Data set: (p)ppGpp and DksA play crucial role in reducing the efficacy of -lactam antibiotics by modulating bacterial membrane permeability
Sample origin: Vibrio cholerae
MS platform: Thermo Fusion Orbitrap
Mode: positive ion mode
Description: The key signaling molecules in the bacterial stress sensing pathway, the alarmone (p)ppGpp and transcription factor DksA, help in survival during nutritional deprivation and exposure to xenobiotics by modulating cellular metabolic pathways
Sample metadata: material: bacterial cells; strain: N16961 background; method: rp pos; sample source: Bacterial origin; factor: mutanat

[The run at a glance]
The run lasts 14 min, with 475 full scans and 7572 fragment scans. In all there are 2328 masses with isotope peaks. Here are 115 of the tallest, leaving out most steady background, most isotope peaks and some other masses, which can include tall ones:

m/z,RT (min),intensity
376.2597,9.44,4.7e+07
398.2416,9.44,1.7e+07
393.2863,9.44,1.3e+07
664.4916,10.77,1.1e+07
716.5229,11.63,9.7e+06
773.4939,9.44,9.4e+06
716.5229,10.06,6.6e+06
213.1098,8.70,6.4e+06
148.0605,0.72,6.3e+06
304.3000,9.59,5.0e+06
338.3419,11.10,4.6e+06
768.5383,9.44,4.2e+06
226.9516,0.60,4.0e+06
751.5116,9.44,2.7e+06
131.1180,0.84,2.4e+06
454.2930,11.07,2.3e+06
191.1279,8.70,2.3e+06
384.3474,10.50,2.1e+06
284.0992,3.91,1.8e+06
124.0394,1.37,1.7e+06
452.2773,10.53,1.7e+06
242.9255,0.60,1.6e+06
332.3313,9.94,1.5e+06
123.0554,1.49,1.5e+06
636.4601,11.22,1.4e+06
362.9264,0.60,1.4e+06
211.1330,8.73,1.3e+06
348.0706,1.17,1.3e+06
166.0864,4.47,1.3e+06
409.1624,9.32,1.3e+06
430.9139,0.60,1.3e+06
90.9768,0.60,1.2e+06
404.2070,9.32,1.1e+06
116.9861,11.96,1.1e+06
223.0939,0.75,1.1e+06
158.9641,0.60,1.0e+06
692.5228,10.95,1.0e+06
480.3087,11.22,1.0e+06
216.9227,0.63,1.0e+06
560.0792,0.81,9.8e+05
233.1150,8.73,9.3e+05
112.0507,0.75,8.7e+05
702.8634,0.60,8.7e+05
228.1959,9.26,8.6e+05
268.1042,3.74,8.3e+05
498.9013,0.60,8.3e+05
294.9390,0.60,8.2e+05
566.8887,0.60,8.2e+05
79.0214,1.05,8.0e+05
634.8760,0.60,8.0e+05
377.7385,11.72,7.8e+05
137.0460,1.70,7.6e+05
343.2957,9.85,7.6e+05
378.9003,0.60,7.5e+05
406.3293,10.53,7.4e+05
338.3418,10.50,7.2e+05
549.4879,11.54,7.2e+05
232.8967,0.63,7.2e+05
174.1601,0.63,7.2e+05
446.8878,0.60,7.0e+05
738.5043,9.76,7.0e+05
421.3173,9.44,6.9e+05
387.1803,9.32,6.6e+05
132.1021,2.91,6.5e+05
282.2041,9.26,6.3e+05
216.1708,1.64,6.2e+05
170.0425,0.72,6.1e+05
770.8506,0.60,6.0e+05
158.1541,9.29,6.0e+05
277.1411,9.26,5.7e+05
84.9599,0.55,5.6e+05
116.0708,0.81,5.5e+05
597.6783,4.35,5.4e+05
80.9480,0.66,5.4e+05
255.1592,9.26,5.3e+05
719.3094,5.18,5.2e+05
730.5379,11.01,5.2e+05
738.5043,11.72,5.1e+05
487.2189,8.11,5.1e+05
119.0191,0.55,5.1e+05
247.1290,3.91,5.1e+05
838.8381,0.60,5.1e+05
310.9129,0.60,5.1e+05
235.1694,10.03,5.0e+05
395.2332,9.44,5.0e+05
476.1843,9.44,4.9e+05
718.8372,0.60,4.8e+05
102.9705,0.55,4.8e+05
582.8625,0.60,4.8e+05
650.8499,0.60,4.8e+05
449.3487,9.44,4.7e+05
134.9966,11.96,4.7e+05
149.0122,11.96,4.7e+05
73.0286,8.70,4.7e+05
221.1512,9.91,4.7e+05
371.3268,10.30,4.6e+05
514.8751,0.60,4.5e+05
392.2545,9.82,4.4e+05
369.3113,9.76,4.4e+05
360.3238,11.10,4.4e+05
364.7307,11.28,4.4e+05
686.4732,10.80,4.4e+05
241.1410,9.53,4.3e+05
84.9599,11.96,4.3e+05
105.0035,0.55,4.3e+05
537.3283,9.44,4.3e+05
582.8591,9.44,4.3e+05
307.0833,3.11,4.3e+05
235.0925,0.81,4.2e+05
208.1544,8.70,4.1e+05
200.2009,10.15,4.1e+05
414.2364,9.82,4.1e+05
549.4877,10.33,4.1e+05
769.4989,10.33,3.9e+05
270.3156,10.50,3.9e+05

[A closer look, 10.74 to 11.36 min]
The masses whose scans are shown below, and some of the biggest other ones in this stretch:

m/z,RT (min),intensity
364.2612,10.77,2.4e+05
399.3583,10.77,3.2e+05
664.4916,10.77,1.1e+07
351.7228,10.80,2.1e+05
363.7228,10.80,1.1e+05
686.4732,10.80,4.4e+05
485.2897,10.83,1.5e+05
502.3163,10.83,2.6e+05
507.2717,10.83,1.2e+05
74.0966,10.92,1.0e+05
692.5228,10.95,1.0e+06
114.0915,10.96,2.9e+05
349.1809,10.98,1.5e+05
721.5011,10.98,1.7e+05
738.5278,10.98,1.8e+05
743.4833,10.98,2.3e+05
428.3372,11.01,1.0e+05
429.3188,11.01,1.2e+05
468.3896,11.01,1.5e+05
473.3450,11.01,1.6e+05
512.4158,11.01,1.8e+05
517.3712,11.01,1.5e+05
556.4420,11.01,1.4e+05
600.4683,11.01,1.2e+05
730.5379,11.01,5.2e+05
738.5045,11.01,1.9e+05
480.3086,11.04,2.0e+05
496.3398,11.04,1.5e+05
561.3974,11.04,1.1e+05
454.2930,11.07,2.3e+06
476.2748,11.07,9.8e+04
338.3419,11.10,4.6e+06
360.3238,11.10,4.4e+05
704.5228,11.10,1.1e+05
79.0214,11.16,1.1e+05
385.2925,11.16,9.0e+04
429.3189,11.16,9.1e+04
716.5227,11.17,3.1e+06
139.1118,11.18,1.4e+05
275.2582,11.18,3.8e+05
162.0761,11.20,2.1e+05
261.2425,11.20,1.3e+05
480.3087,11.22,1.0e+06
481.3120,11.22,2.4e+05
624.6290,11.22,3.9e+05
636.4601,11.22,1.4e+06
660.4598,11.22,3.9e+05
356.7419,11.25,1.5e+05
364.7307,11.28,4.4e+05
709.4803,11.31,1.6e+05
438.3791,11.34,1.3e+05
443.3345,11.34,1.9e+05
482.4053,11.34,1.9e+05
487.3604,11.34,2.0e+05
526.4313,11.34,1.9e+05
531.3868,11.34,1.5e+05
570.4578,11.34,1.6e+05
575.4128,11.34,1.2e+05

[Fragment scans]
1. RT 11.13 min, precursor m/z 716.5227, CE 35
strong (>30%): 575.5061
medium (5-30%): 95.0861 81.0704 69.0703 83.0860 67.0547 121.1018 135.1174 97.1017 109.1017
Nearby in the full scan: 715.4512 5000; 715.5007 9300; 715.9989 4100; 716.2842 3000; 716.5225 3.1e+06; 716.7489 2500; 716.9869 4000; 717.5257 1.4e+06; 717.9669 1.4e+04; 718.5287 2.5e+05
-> PE 34:2, C39H74NO8P, [M+H]+; phosphatidylethanolamine by its class-specific fragments. Only the total of carbons and double bonds is known.

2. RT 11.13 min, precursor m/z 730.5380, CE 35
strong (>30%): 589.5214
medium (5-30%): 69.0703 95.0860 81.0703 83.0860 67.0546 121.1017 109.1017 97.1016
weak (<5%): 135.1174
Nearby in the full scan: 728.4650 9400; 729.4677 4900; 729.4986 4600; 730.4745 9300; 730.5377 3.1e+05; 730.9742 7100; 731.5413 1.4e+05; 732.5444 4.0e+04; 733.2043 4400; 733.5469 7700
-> phosphatidylethanolamine; PE 35:2; C40H76NO8P; [M+H]+.

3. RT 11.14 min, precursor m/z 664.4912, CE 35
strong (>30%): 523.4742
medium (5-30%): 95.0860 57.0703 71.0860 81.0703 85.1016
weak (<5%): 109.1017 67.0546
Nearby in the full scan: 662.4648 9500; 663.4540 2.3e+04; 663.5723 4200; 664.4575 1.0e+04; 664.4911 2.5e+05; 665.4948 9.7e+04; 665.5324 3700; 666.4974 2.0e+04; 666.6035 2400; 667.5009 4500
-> [M+H]+ of PE 30:0, C35H70NO8P (rule-based lipid annotation).

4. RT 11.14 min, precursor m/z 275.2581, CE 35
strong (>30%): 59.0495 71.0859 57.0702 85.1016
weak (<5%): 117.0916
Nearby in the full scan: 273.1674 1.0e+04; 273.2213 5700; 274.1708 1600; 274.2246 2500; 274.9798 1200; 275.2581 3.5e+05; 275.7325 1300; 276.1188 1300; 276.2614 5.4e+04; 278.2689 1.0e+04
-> Ion C16H35O3+, likely [M+H]+ of C16H34O3; structure open.
Chance of each structure for C16H34O3 [M+H]+:
11% 1-(1-decoxypropan-2-yloxy)propan-2-ol, CCCCCCCCCCOCC(C)OCC(C)O
8% CC(C)CCCC(C)CCOCC(C)OCC(C)O (in silico)
81% none of these

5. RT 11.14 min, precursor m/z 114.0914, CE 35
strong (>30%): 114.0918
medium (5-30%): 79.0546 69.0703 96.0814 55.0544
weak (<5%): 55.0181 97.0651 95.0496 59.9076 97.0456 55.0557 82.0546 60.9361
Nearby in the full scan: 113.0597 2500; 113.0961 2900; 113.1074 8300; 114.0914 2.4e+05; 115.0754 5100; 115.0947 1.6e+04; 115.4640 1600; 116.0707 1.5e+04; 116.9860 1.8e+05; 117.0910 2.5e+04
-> Peaks explained: 97.0651 C6H9O+, 96.0814 C6H10N+, 79.0546 C6H7+, 69.0703 C5H9+, 55.0544 C4H7+, 55.0181 C3H3O+. The ion is C6H12NO+.

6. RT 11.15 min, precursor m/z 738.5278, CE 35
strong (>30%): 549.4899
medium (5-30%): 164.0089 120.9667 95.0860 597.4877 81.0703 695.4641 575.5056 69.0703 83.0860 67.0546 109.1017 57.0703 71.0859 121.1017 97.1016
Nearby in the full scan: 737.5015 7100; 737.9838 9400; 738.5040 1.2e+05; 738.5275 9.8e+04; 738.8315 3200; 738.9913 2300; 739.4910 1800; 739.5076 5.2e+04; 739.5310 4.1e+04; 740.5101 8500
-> Ion C38H77NO10P+, likely [M+NH4]+ of C38H73O10P; structure open. Likely class: Glycerophospholipids.

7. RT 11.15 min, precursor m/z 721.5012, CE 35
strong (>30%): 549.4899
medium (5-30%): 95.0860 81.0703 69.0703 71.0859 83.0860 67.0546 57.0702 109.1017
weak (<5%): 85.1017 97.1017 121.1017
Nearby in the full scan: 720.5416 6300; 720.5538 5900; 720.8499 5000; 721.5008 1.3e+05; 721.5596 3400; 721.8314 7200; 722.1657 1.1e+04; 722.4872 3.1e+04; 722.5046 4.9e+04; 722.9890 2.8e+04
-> Elutes with scan 6, and together they fit one molecule, C38H73O10P, as [M+NH4]+ there and [M+H]+ here. The ion is then C38H74O10P+.

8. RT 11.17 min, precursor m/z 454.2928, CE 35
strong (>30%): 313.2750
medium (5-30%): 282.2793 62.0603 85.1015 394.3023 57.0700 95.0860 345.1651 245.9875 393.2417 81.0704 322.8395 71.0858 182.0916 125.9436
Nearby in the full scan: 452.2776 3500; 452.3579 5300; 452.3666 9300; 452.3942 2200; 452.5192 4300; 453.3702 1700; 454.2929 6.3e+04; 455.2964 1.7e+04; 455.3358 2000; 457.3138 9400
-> Fragment formulas: 313.2750 C19H37O3+, 62.0603 C2H8NO+. lysophosphatidylethanolamine; LPE 16:0; C21H44NO7P; [M+H]+.

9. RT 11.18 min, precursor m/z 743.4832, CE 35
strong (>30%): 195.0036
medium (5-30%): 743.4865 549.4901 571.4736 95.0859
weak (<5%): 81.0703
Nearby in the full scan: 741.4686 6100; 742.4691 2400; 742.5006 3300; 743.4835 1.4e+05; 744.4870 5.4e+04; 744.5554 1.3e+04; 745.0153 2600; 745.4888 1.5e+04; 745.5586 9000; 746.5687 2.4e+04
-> Elutes with scan 6, and the two masses fit one molecule, C38H73O10P, as [M+NH4]+ there and [M+Na]+ here. That would make the ion C38H73NaO10P+.

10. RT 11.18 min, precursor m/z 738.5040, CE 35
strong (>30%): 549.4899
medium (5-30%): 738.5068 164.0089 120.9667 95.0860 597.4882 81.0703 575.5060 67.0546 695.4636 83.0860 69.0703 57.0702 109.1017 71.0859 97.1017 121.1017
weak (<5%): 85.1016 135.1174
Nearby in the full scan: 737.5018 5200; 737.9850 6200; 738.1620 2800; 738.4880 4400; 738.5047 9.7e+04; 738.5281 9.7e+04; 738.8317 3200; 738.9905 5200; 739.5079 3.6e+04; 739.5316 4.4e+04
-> Ion C39H74NNaO8P+, likely [M+Na]+ of C39H74NO8P; structure open. Likely class: Glycerophospholipids.

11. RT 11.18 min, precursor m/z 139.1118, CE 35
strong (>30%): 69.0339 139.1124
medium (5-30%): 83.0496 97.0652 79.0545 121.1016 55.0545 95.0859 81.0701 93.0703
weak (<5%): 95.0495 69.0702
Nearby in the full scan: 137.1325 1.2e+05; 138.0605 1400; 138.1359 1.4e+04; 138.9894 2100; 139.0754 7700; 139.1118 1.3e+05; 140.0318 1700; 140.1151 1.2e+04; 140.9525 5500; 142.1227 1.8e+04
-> Fragment formulas: 121.1016 C9H13+, 97.0652 C6H9O+, 83.0496 C5H7O+, 79.0545 C6H7+, 69.0339 C4H5O+, 55.0545 C4H7+. Isophorone, C9H14O, [M+H]+, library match (level 2). SMILES CC1=CC(=O)CC(C)(C)C1

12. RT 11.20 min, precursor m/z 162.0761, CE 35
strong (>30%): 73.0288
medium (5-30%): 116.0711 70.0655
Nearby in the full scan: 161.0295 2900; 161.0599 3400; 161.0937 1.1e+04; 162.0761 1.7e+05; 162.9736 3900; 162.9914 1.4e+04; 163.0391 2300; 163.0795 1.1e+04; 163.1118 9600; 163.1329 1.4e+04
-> Fragment formulas: 116.0711 C5H10NO2+, 73.0288 C3H5O2+, 70.0655 C4H8N+. The ion is C6H12NO4+.

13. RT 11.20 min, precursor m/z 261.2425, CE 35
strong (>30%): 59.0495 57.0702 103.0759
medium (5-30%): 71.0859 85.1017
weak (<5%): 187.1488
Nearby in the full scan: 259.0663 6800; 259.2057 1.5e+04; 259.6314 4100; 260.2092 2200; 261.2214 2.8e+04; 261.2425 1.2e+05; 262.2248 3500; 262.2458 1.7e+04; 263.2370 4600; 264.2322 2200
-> Ion C15H33O3+, likely [M+H]+ of C15H32O3; structure open.
Chance of each structure for C15H32O3 [M+H]+:
45% 1-[2-(2-methoxyethoxy)ethoxy]decane, CCCCCCCCCCOCCOCCOC
55% none of these

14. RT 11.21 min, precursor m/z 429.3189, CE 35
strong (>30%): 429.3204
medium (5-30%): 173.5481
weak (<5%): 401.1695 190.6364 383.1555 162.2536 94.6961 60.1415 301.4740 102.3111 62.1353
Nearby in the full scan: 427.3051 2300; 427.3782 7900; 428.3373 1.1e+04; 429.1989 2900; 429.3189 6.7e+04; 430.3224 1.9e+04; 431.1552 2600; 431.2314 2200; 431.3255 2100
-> The ion is C22H46NaO6+. Another ion of the same compound would help confirm this.

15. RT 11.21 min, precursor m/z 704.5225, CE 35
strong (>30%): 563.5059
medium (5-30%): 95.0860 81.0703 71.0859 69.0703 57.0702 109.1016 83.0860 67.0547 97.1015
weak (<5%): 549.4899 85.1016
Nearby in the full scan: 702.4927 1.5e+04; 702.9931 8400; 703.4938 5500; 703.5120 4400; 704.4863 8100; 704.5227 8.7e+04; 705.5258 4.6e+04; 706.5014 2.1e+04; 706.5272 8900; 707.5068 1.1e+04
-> Fragment formulas: 563.5059 C36H67O4+, 95.0860 C7H11+. Fragments are those of a phosphatidylethanolamine. Mass fits PE 33:1, C38H74NO8P, as [M+H]+.

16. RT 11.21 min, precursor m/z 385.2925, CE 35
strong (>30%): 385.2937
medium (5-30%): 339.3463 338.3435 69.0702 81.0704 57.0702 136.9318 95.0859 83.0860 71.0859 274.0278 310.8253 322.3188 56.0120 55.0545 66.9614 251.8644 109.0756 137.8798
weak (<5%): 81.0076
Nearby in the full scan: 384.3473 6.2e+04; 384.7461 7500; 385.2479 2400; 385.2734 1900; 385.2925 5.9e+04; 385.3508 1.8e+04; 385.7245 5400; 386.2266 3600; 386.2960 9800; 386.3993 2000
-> The ion is C20H42NaO5+. Another ion of the same compound would help confirm this.

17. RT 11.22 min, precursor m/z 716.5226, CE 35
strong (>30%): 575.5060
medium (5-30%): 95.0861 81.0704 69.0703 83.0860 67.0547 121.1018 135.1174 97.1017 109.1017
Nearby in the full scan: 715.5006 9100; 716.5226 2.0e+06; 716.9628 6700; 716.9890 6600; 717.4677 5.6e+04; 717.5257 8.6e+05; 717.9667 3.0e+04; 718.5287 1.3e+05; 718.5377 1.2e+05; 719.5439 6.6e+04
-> Assigned ions: 575.5060 C37H67O4+, 95.0861 C7H11+, 81.0704 C6H9+. Fragments are those of a phosphatidylethanolamine. Mass fits PE 34:2, C39H74NO8P, as [M+H]+.

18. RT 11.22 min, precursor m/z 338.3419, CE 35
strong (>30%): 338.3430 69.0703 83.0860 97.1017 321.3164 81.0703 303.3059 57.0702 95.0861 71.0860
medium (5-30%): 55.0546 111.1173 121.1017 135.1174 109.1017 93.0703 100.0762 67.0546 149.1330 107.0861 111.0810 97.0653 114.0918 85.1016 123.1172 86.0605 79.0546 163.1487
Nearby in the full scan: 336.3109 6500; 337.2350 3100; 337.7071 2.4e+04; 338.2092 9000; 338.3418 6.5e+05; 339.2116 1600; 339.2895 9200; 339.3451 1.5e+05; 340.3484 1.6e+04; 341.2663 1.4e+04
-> FA 22:1 amide, C22H43NO, [M+H]+ (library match).

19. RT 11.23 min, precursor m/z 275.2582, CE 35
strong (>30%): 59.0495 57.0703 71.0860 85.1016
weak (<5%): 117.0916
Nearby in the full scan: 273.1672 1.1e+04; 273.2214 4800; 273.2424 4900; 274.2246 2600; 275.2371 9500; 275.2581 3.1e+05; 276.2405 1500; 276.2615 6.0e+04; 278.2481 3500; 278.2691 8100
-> Assigned product ions: 71.0860 C5H11+, 59.0495 C3H7O+, 57.0703 C4H9+. Ion C16H35O3+, likely [M+H]+ of C16H34O3; structure open.
Chance of each structure for C16H34O3 [M+H]+:
11% 1-(1-decoxypropan-2-yloxy)propan-2-ol, CCCCCCCCCCOCC(C)OCC(C)O
8% CC(C)CCCC(C)CCOCC(C)OCC(C)O (in silico)
81% none of these

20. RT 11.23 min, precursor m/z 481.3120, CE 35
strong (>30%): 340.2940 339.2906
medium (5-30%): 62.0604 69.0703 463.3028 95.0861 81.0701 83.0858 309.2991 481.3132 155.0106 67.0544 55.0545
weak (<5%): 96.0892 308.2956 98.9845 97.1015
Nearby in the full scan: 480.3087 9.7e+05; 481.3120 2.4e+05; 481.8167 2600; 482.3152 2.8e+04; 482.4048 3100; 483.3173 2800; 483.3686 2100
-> Losses from the precursor: C2H8NO4P to 340.2940. The ion is C23H47NO7P+. The selected precursor is its M+1 isotope peak.

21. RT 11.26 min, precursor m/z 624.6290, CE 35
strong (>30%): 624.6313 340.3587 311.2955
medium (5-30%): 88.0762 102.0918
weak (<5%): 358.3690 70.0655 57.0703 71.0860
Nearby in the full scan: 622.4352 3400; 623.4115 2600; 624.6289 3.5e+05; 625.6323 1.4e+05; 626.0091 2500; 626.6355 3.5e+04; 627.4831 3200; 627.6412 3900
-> Fragment formulas: 340.3587 C22H46NO+, 311.2955 C20H39O2+, 102.0918 C5H12NO+, 88.0762 C4H10NO+. Tentatively 2-[2-hydroxyethyl(octadecyl)amino]ethyl octadecanoate, CCCCCCCCCCCCCCCCCCN(CCO)CCOC(=O)CCCCCCCCCCCCCCCCC or a related isomer (C40H81NO3, [M+H]+). Likely class: Fatty Acyls.

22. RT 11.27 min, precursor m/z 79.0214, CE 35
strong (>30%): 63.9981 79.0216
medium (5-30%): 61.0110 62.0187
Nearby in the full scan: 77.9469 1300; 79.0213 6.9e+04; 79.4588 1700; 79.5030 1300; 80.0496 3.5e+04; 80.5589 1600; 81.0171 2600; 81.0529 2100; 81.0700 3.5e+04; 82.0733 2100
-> Losses from the precursor: H2O to 61.0110. [M+H]+ of C2H6OS: Dimethyl sulfoxide, C[S+](C)[O-].
Chance of each structure for C2H6OS [M+H]+:
90% Dimethyl sulfoxide, C[S+](C)[O-]
10% none of these

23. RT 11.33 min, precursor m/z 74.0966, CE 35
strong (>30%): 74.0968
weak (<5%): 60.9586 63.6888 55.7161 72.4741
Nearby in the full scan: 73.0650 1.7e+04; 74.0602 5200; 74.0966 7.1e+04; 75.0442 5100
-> Best ion formula, uncertain: C4H12N+. This scan alone may not settle the call.

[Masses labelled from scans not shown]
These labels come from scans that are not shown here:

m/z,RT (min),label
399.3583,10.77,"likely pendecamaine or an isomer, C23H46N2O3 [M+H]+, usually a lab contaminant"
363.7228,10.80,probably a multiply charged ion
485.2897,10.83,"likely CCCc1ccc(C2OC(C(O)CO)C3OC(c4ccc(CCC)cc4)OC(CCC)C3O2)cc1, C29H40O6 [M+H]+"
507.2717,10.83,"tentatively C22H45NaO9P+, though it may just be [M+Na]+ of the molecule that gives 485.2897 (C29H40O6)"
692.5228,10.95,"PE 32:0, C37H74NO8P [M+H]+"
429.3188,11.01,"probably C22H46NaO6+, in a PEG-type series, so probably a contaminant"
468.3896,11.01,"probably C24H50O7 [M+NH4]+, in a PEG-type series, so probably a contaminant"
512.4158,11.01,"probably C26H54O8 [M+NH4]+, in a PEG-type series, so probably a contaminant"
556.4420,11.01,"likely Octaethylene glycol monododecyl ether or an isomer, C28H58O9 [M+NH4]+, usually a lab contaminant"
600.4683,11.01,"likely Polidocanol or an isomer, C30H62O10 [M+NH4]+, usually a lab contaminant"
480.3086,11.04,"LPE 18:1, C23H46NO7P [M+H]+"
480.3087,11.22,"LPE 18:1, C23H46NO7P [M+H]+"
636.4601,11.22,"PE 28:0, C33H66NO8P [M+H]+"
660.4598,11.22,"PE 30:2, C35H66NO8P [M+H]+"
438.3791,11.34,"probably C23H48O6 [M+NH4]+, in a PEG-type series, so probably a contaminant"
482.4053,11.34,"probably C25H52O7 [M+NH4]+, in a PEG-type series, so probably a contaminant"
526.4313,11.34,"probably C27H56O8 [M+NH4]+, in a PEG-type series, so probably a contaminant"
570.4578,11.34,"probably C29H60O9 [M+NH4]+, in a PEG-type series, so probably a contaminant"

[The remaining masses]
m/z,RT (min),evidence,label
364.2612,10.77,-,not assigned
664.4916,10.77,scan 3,"PE 30:0, C35H70NO8P [M+H]+"
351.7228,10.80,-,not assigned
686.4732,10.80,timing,probably [M+Na]+ of the molecule that gives 664.4916 (PE 30:0)
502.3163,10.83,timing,probably [M+NH4]+ of the molecule that gives 485.2897 (C29H40O6)
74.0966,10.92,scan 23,tentatively C4H12N+
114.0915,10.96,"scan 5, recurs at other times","C6H12NO+ (perhaps background, or a peak's tail)"
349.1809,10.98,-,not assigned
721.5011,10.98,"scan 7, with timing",probably [M+H]+ of the molecule that gives 743.4833 (C38H73O10P)
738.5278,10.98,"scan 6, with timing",probably [M+NH4]+ of the molecule that gives 743.4833 (C38H73O10P)
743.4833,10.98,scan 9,probably C38H73O10P [M+Na]+
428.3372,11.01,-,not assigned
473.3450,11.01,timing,"probably [M+Na]+ of the molecule that gives 468.3896 (C24H50O7), in a PEG-type series, so probably a contaminant"
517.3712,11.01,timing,"probably [M+Na]+ of the molecule that gives 512.4158 (C26H54O8), in a PEG-type series, so probably a contaminant"
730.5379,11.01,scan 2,"PE 35:2, C40H76NO8P [M+H]+"
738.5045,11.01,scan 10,probably C39H74NO8P [M+Na]+
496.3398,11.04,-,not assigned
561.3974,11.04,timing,"probably [M+Na]+ of the molecule that gives 556.4420 (likely Octaethylene glycol monododecyl ether or an isomer), usually a lab contaminant"
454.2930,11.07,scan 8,"LPE 16:0, C21H44NO7P [M+H]+"
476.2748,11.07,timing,probably [M+Na]+ of the molecule that gives 454.2930 (LPE 16:0)
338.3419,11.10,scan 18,"putatively FA 22:1 amide, C22H43NO [M+H]+, usually a lab contaminant"
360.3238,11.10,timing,"probably [M+Na]+ of the molecule that gives 338.3419 (putatively FA 22:1 amide), usually a lab contaminant"
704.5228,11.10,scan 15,"PE 33:1, C38H74NO8P [M+H]+"
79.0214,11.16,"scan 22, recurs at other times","Dimethyl sulfoxide, C2H6OS [M+H]+, usually a lab contaminant (perhaps background, or a peak's tail)"
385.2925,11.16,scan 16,"probably C20H42NaO5+, in a PEG-type series, so probably a contaminant"
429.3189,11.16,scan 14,probably C22H46NaO6+
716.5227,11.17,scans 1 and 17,"PE 34:2, C39H74NO8P [M+H]+"
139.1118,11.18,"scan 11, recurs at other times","putatively Isophorone, C9H14O [M+H]+ (perhaps background, or a peak's tail)"
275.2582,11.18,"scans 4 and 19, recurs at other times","probably C16H34O3 [M+H]+ (perhaps background, or a peak's tail)"
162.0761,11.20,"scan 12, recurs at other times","C6H12NO4+ (perhaps background, or a peak's tail)"
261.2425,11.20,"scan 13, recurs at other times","probably C15H32O3 [M+H]+ (perhaps background, or a peak's tail)"
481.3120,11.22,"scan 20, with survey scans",probably an isotope peak of 480.3087
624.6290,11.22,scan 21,"tentatively 2-[2-hydroxyethyl(octadecyl)amino]ethyl octadecanoate or an isomer, C40H81NO3 [M+H]+, usually a lab contaminant"
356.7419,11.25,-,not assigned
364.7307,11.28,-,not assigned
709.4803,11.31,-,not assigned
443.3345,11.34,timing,"probably [M+Na]+ of the molecule that gives 438.3791 (C23H48O6), in a PEG-type series, so probably a contaminant"
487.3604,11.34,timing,"probably [M+Na]+ of the molecule that gives 482.4053 (C25H52O7), in a PEG-type series, so probably a contaminant"
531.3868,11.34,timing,"probably [M+Na]+ of the molecule that gives 526.4313 (C27H56O8), in a PEG-type series, so probably a contaminant"
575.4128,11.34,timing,"probably [M+Na]+ of the molecule that gives 570.4578 (C29H60O9), in a PEG-type series, so probably a contaminant"

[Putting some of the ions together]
- At 10.77 min, 2 masses probably come from one molecule, PE 30:0 (C35H70NO8P): 664.4916 [M+H]+ and 686.4732 [M+Na]+.
- At 10.83 min, 2 masses probably come from one molecule, likely CCCc1ccc(C2OC(C(O)CO)C3OC(c4ccc(CCC)cc4)OC(CCC)C3O2)cc1 (C29H40O6): 485.2897 [M+H]+ and 502.3163 [M+NH4]+.
- At 10.98 min, 3 masses probably come from one molecule, C38H73O10P: 743.4833 [M+Na]+, 721.5011 [M+H]+ and 738.5278 [M+NH4]+.
- At 11.01 min, 2 masses probably come from one molecule, likely Octaethylene glycol monododecyl ether or an isomer (C28H58O9), usually a lab contaminant: 556.4420 [M+NH4]+ and 561.3974 [M+Na]+.
- At 11.01 min, 2 masses probably come from one molecule, C26H54O8, in a PEG-type series, so probably a contaminant: 512.4158 [M+NH4]+ and 517.3712 [M+Na]+.
- At 11.01 min, 2 masses probably come from one molecule, C24H50O7, in a PEG-type series, so probably a contaminant: 468.3896 [M+NH4]+ and 473.3450 [M+Na]+.
- At 11.07 min, 2 masses probably come from one molecule, LPE 16:0 (C21H44NO7P): 454.2930 [M+H]+ and 476.2748 [M+Na]+.
- At 11.10 min, 2 masses probably come from one molecule, putatively FA 22:1 amide (C22H43NO), usually a lab contaminant: 338.3419 [M+H]+ and 360.3238 [M+Na]+.
- At 11.34 min, 2 masses probably come from one molecule, C25H52O7, in a PEG-type series, so probably a contaminant: 482.4053 [M+NH4]+ and 487.3604 [M+Na]+.
- At 11.34 min, 2 masses probably come from one molecule, C27H56O8, in a PEG-type series, so probably a contaminant: 526.4313 [M+NH4]+ and 531.3868 [M+Na]+.
- At 11.34 min, 2 masses probably come from one molecule, C29H60O9, in a PEG-type series, so probably a contaminant: 570.4578 [M+NH4]+ and 575.4128 [M+Na]+.
- At 11.34 min, 2 masses probably come from one molecule, C23H48O6, in a PEG-type series, so probably a contaminant: 438.3791 [M+NH4]+ and 443.3345 [M+Na]+.